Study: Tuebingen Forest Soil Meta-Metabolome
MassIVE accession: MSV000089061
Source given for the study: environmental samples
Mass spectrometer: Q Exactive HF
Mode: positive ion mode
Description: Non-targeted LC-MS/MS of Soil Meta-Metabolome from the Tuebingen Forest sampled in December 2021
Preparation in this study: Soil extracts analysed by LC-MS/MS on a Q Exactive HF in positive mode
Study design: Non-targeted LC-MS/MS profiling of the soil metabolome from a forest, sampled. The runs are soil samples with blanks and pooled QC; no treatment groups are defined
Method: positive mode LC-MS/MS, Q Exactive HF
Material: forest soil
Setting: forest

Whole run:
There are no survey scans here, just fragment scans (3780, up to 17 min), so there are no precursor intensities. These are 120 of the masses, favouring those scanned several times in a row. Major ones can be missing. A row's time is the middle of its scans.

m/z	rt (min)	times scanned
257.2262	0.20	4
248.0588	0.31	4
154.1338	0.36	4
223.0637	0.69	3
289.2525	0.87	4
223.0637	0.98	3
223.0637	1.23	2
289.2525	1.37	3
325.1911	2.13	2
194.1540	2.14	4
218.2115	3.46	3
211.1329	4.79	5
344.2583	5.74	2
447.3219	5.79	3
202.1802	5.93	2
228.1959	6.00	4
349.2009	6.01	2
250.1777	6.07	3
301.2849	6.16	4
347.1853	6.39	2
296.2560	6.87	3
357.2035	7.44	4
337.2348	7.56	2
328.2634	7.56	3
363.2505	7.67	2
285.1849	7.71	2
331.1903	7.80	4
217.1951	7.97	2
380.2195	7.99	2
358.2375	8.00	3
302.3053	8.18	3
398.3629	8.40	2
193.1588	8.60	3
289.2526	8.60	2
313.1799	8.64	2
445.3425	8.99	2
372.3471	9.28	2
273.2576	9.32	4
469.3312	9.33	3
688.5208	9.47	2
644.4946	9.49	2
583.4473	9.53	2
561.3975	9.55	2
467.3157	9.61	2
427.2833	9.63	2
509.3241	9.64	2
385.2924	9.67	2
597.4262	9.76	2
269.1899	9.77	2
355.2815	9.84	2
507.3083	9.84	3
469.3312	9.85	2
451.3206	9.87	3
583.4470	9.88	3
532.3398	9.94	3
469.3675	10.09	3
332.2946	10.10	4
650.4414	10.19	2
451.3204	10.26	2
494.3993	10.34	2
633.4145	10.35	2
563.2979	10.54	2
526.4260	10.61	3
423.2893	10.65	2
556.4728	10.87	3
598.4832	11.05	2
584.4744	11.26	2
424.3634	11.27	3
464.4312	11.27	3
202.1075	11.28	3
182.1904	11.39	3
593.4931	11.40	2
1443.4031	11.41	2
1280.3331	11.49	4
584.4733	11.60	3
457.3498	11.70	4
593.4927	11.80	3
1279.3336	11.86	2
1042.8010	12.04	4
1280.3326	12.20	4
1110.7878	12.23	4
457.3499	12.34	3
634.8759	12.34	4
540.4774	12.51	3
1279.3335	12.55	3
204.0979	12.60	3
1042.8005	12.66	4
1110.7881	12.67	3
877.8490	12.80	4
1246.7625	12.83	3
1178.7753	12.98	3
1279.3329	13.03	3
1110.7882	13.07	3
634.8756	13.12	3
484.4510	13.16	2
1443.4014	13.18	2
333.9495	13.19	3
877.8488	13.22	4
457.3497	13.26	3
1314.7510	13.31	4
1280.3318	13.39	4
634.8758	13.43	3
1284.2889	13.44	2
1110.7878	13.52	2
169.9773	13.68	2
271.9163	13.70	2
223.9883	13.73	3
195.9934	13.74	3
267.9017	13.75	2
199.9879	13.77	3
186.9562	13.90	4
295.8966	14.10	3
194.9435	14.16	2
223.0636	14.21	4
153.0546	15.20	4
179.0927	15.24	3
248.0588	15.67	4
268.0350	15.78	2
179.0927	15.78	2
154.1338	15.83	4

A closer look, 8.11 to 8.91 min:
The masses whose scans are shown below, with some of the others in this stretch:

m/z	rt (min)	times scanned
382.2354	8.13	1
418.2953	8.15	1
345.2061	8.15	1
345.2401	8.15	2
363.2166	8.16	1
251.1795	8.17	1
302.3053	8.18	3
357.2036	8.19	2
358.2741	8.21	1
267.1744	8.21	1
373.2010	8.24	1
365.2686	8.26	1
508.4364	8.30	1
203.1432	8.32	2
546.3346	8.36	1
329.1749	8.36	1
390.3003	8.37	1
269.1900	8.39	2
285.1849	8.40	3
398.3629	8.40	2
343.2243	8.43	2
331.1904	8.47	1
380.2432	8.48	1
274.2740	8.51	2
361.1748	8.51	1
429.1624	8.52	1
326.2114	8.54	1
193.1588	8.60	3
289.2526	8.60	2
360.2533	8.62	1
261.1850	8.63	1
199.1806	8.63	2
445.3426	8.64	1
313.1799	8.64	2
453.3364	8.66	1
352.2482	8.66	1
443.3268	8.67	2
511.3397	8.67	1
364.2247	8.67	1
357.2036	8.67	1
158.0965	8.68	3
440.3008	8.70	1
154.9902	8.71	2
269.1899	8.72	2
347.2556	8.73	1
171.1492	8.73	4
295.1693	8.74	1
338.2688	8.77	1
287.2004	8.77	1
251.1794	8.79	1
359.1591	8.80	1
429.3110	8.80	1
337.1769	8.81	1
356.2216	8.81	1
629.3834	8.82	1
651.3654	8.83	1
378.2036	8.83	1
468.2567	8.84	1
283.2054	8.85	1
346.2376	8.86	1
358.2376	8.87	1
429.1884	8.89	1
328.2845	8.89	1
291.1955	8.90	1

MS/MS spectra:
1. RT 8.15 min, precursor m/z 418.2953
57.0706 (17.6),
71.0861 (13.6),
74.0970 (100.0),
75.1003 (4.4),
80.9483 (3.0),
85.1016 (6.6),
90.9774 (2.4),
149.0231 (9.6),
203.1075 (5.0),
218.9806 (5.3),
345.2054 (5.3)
The ion is C25H40NO4+.
Peak formulas, by exact mass:
  57.0706 = C4H9+
  71.0861 = C5H11+
  74.0970 = C4H12N+
  85.1016 = C6H13+
  149.0231 = C8H5O3+
  203.1075 = C13H15O2+

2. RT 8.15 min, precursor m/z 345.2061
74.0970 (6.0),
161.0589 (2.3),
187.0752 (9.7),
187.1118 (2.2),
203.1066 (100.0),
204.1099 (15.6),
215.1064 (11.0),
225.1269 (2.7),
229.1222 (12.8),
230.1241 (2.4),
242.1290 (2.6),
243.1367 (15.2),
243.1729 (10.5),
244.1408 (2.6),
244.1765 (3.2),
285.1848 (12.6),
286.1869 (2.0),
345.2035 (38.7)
C21H29O4+; most likely C21H28O4 as [M+H]+. No structure assigned. Likely class: Prenol lipids.
Peak formulas, by exact mass:
  187.0752 = C12H11O2+
  203.1066 = C13H15O2+
  215.1064 = C14H15O2+
  229.1222 = C15H17O2+
  285.1848 = C19H25O2+ (loss of C2H4O2)
  345.2035 = C21H29O4+ precursor

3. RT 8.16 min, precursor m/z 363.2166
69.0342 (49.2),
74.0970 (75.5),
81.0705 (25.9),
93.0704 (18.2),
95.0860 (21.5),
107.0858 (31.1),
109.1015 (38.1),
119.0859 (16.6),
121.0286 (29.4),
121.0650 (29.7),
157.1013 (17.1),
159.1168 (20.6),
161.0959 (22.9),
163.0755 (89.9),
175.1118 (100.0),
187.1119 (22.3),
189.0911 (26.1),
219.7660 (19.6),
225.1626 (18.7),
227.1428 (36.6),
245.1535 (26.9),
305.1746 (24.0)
C21H31O5+; most likely C21H30O5 as [M+H]+. No structure assigned.
Peak formulas, by exact mass:
  69.0342 = C4H5O+
  81.0705 = C6H9+
  93.0704 = C7H9+
  95.0860 = C7H11+
  107.0858 = C8H11+
  109.1015 = C8H13+
  119.0859 = C9H11+
  121.0286 = C7H5O2+
  121.0650 = C8H9O+
  157.1013 = C12H13+
  159.1168 = C12H15+
  161.0959 = C11H13O+
  163.0755 = C10H11O2+
  175.1118 = C12H15O+
  187.1119 = C13H15O+
  189.0911 = C12H13O2+
  227.1428 = C16H19O+
  245.1535 = C16H21O2+
  305.1746 = C18H25O4+ (loss of C3H6O)

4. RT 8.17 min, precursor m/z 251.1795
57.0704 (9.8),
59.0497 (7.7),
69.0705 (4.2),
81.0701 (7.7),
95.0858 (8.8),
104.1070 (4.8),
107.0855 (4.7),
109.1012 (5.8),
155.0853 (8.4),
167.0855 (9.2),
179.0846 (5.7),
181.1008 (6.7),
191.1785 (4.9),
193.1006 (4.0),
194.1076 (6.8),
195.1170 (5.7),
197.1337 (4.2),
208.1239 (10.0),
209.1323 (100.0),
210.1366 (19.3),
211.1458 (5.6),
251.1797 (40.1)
The ion is C19H23+. Possibly formed in the source.
Peak formulas, by exact mass:
  57.0704 = C4H9+
  69.0705 = C5H9+
  81.0701 = C6H9+
  95.0858 = C7H11+
  107.0855 = C8H11+
  109.1012 = C8H13+
  155.0853 = C12H11+ (loss of C7H12)
  167.0855 = C13H11+ (loss of C6H12)
  181.1008 = C14H13+ (loss of C5H10)
  195.1170 = C15H15+ (loss of C4H8)
  197.1337 = C15H17+ (loss of C4H6)
  209.1323 = C16H17+ (loss of C3H6)
  251.1797 = C19H23+ precursor

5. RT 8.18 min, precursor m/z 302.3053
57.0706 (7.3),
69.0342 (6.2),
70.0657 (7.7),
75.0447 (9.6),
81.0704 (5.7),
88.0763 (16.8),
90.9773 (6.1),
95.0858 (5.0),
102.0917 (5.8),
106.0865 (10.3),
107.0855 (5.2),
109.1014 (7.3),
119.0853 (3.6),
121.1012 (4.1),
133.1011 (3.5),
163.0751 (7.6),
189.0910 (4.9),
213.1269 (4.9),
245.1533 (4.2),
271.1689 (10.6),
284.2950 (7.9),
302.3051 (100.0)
The ion is C18H40NO2+.
Peak formulas, by exact mass:
  57.0706 = C4H9+
  69.0342 = C4H5O+
  75.0447 = C3H7O2+
  81.0704 = C6H9+
  95.0858 = C7H11+
  107.0855 = C8H11+
  109.1014 = C8H13+
  284.2950 = C18H38NO+ (loss of H2O)
  302.3051 = C18H40NO2+ precursor

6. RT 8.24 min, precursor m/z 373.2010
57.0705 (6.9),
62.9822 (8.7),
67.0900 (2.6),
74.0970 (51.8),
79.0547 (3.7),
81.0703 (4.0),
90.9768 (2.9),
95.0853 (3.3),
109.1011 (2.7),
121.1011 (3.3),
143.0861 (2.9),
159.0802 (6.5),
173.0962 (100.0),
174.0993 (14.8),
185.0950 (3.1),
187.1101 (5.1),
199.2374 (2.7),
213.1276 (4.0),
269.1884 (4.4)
C22H29O5+; most likely C22H28O5 as [M+H]+. No structure assigned.
Peak formulas, by exact mass:
  57.0705 = C4H9+
  159.0802 = C11H11O+
  173.0962 = C12H13O+
  213.1276 = C15H17O+

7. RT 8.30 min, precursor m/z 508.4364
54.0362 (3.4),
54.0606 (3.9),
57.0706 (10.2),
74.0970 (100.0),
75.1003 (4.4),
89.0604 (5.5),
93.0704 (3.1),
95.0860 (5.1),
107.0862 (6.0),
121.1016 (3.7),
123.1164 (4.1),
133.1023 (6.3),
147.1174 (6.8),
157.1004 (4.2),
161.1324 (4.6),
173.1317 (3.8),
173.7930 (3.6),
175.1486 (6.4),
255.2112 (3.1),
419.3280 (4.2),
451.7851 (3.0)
Small ions: 147.1174 C11H15+, 95.0860 C7H11+.

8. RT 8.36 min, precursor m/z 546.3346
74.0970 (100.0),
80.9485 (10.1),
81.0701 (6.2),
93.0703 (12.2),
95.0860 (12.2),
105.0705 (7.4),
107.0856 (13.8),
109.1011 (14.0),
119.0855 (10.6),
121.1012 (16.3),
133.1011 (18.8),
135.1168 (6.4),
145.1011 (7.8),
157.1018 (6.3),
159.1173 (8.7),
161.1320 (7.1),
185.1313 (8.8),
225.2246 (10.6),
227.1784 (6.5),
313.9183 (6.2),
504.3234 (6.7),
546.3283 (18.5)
Small ions: 159.1173 C12H15+, 157.1018 C12H13+, 145.1011 C11H13+, 135.1168 C10H15+, 119.0855 C9H11+, 109.1011 C8H13+, 107.0856 C8H11+, 95.0860 C7H11+, 93.0703 C7H9+, 81.0701 C6H9+.

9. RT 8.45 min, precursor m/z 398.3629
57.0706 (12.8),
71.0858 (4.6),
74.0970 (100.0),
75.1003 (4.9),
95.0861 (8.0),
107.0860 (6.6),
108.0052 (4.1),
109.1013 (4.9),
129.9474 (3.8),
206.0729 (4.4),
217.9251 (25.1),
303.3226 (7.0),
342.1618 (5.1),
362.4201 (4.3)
C24H48NO3+; most likely C24H47NO3 as [M+H]+. No structure assigned.
Peak formulas, by exact mass:
  57.0706 = C4H9+
  71.0858 = C5H11+
  74.0970 = C4H12N+
  95.0861 = C7H11+
  107.0860 = C8H11+
  109.1013 = C8H13+

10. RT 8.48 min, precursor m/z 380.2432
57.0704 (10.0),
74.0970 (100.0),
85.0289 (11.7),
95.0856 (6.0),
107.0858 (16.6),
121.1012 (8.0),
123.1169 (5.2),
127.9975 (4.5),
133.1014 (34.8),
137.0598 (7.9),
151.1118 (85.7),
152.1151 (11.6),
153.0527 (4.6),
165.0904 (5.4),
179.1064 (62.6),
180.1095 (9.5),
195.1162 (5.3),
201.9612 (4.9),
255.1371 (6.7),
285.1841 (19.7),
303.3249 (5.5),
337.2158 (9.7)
Ion formula probably C21H34NO5+.
Peak formulas, by exact mass:
  57.0704 = C4H9+
  74.0970 = C4H12N+
  85.0289 = C4H5O2+
  95.0856 = C7H11+
  107.0858 = C8H11+
  123.1169 = C9H15+
  127.9975 = C4H2NO4+
  137.0598 = C8H9O2+
  151.1118 = C10H15O+
  165.0904 = C10H13O2+
  179.1064 = C11H15O2+
  195.1162 = C15H15+

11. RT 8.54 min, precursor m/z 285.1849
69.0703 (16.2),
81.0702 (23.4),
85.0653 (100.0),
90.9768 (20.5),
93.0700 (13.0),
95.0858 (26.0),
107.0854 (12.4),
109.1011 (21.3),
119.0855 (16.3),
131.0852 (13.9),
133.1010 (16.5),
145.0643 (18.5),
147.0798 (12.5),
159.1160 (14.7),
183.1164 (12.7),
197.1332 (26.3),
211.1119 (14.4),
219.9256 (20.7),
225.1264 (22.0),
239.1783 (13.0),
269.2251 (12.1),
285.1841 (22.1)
The ion is C19H25O2+.
Peak formulas, by exact mass:
  69.0703 = C5H9+
  81.0702 = C6H9+
  85.0653 = C5H9O+
  93.0700 = C7H9+
  95.0858 = C7H11+
  107.0854 = C8H11+
  109.1011 = C8H13+
  119.0855 = C9H11+
  131.0852 = C10H11+
  145.0643 = C10H9O+
  147.0798 = C10H11O+
  183.1164 = C14H15+
  197.1332 = C15H17+ (loss of C4H8O2)
  211.1119 = C15H15O+ (loss of C4H10O)
  285.1841 = C19H25O2+ precursor

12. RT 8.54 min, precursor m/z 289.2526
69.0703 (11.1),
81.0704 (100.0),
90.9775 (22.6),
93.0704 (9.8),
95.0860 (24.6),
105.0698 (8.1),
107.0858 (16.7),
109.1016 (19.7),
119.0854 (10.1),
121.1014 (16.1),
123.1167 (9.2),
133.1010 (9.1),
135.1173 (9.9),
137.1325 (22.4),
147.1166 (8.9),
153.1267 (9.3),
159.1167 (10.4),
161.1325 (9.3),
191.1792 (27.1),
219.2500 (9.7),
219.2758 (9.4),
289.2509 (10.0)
The ion is C20H33O+.
Peak formulas, by exact mass:
  69.0703 = C5H9+
  81.0704 = C6H9+
  93.0704 = C7H9+
  95.0860 = C7H11+
  105.0698 = C8H9+
  107.0858 = C8H11+
  109.1016 = C8H13+
  119.0854 = C9H11+
  123.1167 = C9H15+
  135.1173 = C10H15+
  137.1325 = C10H17+
  147.1166 = C11H15+
  153.1267 = C10H17O+
  159.1167 = C12H15+
  161.1325 = C12H17+
  191.1792 = C14H23+ (loss of C6H10O)
  289.2509 = C20H33O+ precursor

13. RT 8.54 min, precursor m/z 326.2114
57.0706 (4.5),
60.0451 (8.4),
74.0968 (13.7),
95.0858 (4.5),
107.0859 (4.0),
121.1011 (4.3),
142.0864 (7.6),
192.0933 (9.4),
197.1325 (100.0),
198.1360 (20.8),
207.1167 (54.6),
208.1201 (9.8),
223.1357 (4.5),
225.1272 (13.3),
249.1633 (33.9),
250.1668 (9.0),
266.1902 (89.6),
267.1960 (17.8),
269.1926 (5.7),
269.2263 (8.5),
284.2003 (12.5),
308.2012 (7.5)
C21H28NO2+; most likely C21H27NO2 as [M+H]+. No structure assigned.
Peak formulas, by exact mass:
  57.0706 = C4H9+
  60.0451 = C2H6NO+
  74.0968 = C4H12N+
  95.0858 = C7H11+
  107.0859 = C8H11+
  142.0864 = C7H12NO2+
  197.1325 = C15H17+
  207.1167 = C16H15+
  225.1272 = C16H17O+
  249.1633 = C19H21+ (loss of C2H7NO2)
  266.1902 = C19H24N+ (loss of C2H4O2)
  284.2003 = C19H26NO+ (loss of C2H2O)
  308.2012 = C21H26NO+ (loss of H2O)

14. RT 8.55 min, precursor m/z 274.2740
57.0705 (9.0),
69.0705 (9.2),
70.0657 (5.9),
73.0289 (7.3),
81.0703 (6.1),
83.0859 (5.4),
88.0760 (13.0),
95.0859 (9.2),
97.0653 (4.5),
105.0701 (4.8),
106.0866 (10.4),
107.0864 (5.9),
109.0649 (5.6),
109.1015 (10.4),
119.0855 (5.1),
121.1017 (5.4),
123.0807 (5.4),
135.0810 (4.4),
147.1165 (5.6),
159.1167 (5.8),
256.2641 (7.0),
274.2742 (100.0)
The ion is C16H36NO2+.
Peak formulas, by exact mass:
  57.0705 = C4H9+
  69.0705 = C5H9+
  73.0289 = C3H5O2+
  81.0703 = C6H9+
  83.0859 = C6H11+
  95.0859 = C7H11+
  97.0653 = C6H9O+
  107.0864 = C8H11+
  109.1015 = C8H13+
  256.2641 = C16H34NO+ (loss of H2O)
  274.2742 = C16H36NO2+ precursor

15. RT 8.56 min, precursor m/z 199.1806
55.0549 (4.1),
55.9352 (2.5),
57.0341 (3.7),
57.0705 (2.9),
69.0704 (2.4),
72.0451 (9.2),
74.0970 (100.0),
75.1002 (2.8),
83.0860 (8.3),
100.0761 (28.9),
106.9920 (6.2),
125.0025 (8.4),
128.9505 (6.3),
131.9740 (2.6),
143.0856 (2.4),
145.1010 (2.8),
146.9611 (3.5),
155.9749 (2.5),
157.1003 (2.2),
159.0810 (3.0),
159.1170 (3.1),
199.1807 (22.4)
C11H23N2O+; most likely C11H22N2O as [M+H]+. No structure assigned. Likely class: Organic carbonic acids and derivatives.
Ranked candidates for C11H22N2O [M+H]+:
  45% 3-cyclohexyl-1,1-diethylurea, CCN(CC)C(=O)NC1CCCCC1
  55% other
Peak formulas, by exact mass:
  55.0549 = C4H7+
  72.0451 = C3H6NO+
  74.0970 = C4H12N+
  83.0860 = C6H11+
  100.0761 = C5H10NO+ (loss of C6H13N)
  199.1807 = C11H23N2O+ precursor

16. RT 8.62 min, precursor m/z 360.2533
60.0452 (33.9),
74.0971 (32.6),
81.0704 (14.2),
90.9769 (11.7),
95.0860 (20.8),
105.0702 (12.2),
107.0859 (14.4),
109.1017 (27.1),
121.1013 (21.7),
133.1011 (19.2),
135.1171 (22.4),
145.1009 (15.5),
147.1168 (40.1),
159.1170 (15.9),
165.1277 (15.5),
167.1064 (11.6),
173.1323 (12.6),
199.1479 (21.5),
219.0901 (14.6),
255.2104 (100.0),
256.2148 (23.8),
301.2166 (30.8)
C22H34NO3+; most likely C22H33NO3 as [M+H]+. No structure assigned. Likely class: Prenol lipids.
Peak formulas, by exact mass:
  60.0452 = C2H6NO+
  74.0971 = C4H12N+
  81.0704 = C6H9+
  95.0860 = C7H11+
  105.0702 = C8H9+
  107.0859 = C8H11+
  109.1017 = C8H13+
  135.1171 = C10H15+
  145.1009 = C11H13+
  147.1168 = C11H15+
  159.1170 = C12H15+
  165.1277 = C11H17O+
  167.1064 = C10H15O2+
  173.1323 = C13H17+
  199.1479 = C15H19+
  219.0901 = C12H13NO3+•
  255.2104 = C19H27+
  301.2166 = C20H29O2+ (loss of C2H5NO)

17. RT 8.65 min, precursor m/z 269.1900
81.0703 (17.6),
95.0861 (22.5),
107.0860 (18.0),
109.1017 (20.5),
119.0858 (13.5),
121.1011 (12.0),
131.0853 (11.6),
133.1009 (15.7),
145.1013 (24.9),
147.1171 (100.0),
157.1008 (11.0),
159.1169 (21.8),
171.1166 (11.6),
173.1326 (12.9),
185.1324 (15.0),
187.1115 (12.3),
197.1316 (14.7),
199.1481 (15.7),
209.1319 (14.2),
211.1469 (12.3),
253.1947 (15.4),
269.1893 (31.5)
The ion is C19H25O+. Possibly formed in the source.
Peak formulas, by exact mass:
  81.0703 = C6H9+
  95.0861 = C7H11+
  107.0860 = C8H11+
  109.1017 = C8H13+
  119.0858 = C9H11+
  131.0853 = C10H11+
  145.1013 = C11H13+
  147.1171 = C11H15+
  157.1008 = C12H13+
  159.1169 = C12H15+
  171.1166 = C13H15+ (loss of C6H10O)
  173.1326 = C13H17+ (loss of C6H8O)
  185.1324 = C14H17+ (loss of C5H8O)
  187.1115 = C13H15O+ (loss of C6H10)
  199.1481 = C15H19+ (loss of C4H6O)
  209.1319 = C16H17+ (loss of C3H8O)
  269.1893 = C19H25O+ precursor

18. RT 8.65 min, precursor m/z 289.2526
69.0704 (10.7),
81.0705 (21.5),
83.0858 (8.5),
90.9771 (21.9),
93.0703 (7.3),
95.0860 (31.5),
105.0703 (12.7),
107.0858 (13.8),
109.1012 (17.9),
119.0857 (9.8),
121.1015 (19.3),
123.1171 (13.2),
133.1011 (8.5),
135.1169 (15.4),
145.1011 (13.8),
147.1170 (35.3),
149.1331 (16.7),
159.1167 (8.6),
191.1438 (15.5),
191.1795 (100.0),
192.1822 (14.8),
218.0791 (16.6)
The ion is C20H33O+.
Peak formulas, by exact mass:
  69.0704 = C5H9+
  81.0705 = C6H9+
  83.0858 = C6H11+
  93.0703 = C7H9+
  95.0860 = C7H11+
  105.0703 = C8H9+
  107.0858 = C8H11+
  109.1012 = C8H13+
  119.0857 = C9H11+
  123.1171 = C9H15+
  135.1169 = C10H15+
  145.1011 = C11H13+
  147.1170 = C11H15+
  149.1331 = C11H17+
  159.1167 = C12H15+
  191.1438 = C13H19O+ (loss of C7H14)
  191.1795 = C14H23+ (loss of C6H10O)

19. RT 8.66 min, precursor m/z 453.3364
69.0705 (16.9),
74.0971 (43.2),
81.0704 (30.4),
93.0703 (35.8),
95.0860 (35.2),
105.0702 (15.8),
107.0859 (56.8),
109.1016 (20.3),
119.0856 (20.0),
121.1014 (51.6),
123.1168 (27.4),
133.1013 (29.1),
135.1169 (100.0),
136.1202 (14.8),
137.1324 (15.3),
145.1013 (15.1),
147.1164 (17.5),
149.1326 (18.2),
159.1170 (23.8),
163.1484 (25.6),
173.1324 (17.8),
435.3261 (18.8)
The ion is C30H45O3+.
Peak formulas, by exact mass:
  69.0705 = C5H9+
  81.0704 = C6H9+
  93.0703 = C7H9+
  95.0860 = C7H11+
  105.0702 = C8H9+
  107.0859 = C8H11+
  109.1016 = C8H13+
  119.0856 = C9H11+
  123.1168 = C9H15+
  135.1169 = C10H15+
  137.1324 = C10H17+
  145.1013 = C11H13+
  147.1164 = C11H15+
  149.1326 = C11H17+
  159.1170 = C12H15+
  163.1484 = C12H19+
  173.1324 = C13H17+
  435.3261 = C30H43O2+ (loss of H2O)

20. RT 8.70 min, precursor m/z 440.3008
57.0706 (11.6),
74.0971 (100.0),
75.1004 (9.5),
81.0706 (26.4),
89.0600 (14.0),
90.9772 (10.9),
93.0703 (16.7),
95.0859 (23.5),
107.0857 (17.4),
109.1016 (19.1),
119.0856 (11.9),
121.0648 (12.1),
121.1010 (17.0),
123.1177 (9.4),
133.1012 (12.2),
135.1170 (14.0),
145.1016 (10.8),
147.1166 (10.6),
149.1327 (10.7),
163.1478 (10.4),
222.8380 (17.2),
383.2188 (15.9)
The ion is C24H42NO6+.
Peak formulas, by exact mass:
  57.0706 = C4H9+
  81.0706 = C6H9+
  93.0703 = C7H9+
  95.0859 = C7H11+
  107.0857 = C8H11+
  109.1016 = C8H13+
  119.0856 = C9H11+
  121.0648 = C8H9O+
  123.1177 = C9H15+
  135.1170 = C10H15+
  145.1016 = C11H13+
  147.1166 = C11H15+
  149.1327 = C11H17+
  163.1478 = C12H19+

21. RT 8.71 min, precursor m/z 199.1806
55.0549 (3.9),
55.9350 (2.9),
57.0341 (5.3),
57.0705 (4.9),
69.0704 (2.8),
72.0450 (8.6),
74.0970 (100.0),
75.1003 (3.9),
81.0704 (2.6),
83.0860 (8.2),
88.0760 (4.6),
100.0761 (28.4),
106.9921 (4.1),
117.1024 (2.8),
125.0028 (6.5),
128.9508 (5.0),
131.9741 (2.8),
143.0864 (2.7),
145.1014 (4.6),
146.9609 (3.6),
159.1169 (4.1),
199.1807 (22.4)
C11H23N2O+; most likely C11H22N2O as [M+H]+. No structure assigned. Likely class: Organic carbonic acids and derivatives.
Ranked candidates for C11H22N2O [M+H]+:
  45% 3-cyclohexyl-1,1-diethylurea, CCN(CC)C(=O)NC1CCCCC1
  55% other
Peak formulas, by exact mass:
  57.0341 = C3H5O+
  57.0705 = C4H9+
  72.0450 = C3H6NO+
  74.0970 = C4H12N+
  83.0860 = C6H11+
  88.0760 = C4H10NO+
  100.0761 = C5H10NO+ (loss of C6H13N)
  199.1807 = C11H23N2O+ precursor

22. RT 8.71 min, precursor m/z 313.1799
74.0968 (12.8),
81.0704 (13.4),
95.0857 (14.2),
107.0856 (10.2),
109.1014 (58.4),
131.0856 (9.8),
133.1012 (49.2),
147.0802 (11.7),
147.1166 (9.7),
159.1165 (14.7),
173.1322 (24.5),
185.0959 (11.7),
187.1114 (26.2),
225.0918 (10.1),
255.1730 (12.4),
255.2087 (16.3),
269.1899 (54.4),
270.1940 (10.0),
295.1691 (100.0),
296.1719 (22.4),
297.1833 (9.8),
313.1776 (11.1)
The ion is C20H25O3+.
Peak formulas, by exact mass:
  81.0704 = C6H9+
  95.0857 = C7H11+
  107.0856 = C8H11+
  109.1014 = C8H13+
  131.0856 = C10H11+
  147.0802 = C10H11O+
  147.1166 = C11H15+
  159.1165 = C12H15+
  173.1322 = C13H17+
  185.0959 = C13H13O+
  187.1114 = C13H15O+
  225.0918 = C15H13O2+ (loss of C5H12O)
  269.1899 = C19H25O+ (loss of CO2)
  295.1691 = C20H23O2+ (loss of H2O)
  313.1776 = C20H25O3+ precursor

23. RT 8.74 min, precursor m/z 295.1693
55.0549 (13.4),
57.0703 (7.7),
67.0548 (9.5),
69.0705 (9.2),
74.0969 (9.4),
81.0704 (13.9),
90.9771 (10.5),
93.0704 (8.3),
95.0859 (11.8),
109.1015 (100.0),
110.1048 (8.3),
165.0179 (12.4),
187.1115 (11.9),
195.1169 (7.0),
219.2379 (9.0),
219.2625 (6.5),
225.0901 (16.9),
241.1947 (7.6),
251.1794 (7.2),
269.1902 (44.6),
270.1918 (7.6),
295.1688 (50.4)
Ion formula probably C20H23O2+.
Peak formulas, by exact mass:
  55.0549 = C4H7+
  57.0703 = C4H9+
  67.0548 = C5H7+
  69.0705 = C5H9+
  81.0704 = C6H9+
  93.0704 = C7H9+
  95.0859 = C7H11+
  109.1015 = C8H13+
  187.1115 = C13H15O+
  195.1169 = C15H15+
  251.1794 = C19H23+ (loss of CO2)
  295.1688 = C20H23O2+ precursor

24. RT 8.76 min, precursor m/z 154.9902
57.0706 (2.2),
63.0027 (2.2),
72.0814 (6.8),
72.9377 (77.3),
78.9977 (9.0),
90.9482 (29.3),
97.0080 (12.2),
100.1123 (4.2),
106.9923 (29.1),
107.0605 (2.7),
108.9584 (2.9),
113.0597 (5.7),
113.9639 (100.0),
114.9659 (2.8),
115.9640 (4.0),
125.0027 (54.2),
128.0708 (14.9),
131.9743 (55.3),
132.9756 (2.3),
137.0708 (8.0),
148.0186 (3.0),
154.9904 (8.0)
Likely iron adduct ion: FeC4H7N2O+.

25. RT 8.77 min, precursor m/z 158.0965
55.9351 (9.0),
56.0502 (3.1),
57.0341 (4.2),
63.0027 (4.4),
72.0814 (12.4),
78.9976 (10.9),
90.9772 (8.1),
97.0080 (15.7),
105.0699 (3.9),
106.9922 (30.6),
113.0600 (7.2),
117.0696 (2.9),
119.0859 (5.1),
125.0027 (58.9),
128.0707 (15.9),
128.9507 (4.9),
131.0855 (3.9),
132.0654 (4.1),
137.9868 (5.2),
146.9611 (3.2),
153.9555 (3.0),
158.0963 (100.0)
Small ions: 131.0855 C10H11+, 105.0699 C8H9+.

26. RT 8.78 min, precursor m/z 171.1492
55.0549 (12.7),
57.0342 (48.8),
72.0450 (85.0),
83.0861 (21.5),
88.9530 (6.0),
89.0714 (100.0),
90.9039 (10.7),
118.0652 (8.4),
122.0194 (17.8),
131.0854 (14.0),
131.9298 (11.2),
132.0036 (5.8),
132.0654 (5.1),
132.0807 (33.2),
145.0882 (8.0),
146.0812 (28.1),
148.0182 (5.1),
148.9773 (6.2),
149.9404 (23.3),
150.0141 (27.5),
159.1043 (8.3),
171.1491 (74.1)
C9H19N2O+; most likely C9H18N2O as [M+H]+. No structure assigned.
Peak formulas, by exact mass:
  55.0549 = C4H7+
  57.0342 = C3H5O+
  72.0450 = C3H6NO+ (loss of C6H13N)
  83.0861 = C6H11+ (loss of C3H8N2O)
  89.0714 = C3H9N2O+ (loss of C6H10)
  171.1491 = C9H19N2O+ precursor

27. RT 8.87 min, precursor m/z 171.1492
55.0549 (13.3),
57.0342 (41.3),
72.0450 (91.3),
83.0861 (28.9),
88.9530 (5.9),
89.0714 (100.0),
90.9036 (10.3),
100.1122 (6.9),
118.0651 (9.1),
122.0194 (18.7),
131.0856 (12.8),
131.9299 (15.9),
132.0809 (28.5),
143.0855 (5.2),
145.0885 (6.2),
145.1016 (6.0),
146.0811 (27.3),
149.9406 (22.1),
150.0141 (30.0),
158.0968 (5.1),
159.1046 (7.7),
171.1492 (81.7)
C9H19N2O+; most likely C9H18N2O as [M+H]+. No structure assigned.
Peak formulas, by exact mass:
  55.0549 = C4H7+
  57.0342 = C3H5O+
  72.0450 = C3H6NO+ (loss of C6H13N)
  83.0861 = C6H11+ (loss of C3H8N2O)
  89.0714 = C3H9N2O+ (loss of C6H10)
  100.1122 = C6H14N+ (loss of C3H5NO)
  171.1492 = C9H19N2O+ precursor

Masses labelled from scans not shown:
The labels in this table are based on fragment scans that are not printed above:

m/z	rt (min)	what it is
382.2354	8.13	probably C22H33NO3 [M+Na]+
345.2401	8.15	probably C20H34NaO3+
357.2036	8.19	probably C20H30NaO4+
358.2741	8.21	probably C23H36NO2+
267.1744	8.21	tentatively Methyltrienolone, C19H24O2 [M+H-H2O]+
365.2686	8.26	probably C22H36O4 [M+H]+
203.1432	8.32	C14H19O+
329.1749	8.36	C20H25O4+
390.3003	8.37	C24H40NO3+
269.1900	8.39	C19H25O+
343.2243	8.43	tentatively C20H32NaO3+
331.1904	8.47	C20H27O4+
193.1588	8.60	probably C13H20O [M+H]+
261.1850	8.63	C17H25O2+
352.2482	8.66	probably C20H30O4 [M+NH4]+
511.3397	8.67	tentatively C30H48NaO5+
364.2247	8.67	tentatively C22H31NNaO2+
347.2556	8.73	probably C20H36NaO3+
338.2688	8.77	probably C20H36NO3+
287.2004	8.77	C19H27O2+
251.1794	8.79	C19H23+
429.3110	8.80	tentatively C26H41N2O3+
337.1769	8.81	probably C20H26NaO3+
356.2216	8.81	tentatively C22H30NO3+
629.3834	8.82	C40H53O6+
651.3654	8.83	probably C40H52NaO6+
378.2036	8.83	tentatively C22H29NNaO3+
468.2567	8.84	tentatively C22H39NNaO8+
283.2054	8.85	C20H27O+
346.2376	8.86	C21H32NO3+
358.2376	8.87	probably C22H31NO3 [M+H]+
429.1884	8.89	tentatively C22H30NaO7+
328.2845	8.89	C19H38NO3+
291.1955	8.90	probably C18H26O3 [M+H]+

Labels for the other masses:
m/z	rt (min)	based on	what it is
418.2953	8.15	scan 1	C25H40NO4+
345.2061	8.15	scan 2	probably C21H28O4 [M+H]+
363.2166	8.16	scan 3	probably C21H30O5 [M+H]+
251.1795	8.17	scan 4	C19H23+
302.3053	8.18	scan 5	C18H40NO2+
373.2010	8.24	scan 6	probably C22H28O5 [M+H]+
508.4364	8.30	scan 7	no label
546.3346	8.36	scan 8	no label
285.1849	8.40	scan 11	C19H25O2+
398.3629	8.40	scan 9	probably C24H47NO3 [M+H]+
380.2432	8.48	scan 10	tentatively C21H34NO5+
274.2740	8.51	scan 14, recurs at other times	C16H36NO2+ (perhaps background, or a peak's tail)
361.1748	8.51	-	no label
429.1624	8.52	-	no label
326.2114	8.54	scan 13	probably C21H27NO2 [M+H]+
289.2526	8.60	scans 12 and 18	C20H33O+
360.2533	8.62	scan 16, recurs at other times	probably C22H33NO3 [M+H]+ (perhaps background, or a peak's tail)
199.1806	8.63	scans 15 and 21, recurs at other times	probably C11H22N2O [M+H]+ (perhaps background, or a peak's tail)
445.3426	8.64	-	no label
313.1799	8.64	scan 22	C20H25O3+
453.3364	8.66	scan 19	C30H45O3+
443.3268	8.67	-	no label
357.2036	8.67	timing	probably [M+Na]+ of the molecule that gives 352.2482 (C20H30O4)
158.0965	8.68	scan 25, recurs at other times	no label (perhaps background, or a peak's tail)
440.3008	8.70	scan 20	C24H42NO6+
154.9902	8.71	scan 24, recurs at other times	probably an iron adduct ion (perhaps background, or a peak's tail)
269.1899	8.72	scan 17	C19H25O+
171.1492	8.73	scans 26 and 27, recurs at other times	probably C9H18N2O [M+H]+ (perhaps background, or a peak's tail)
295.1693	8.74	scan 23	tentatively C20H23O2+
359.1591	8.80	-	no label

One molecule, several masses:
- At 8.66 min, 2 masses probably come from one molecule, C20H30O4: 352.2482 [M+NH4]+ and 357.2036 [M+Na]+.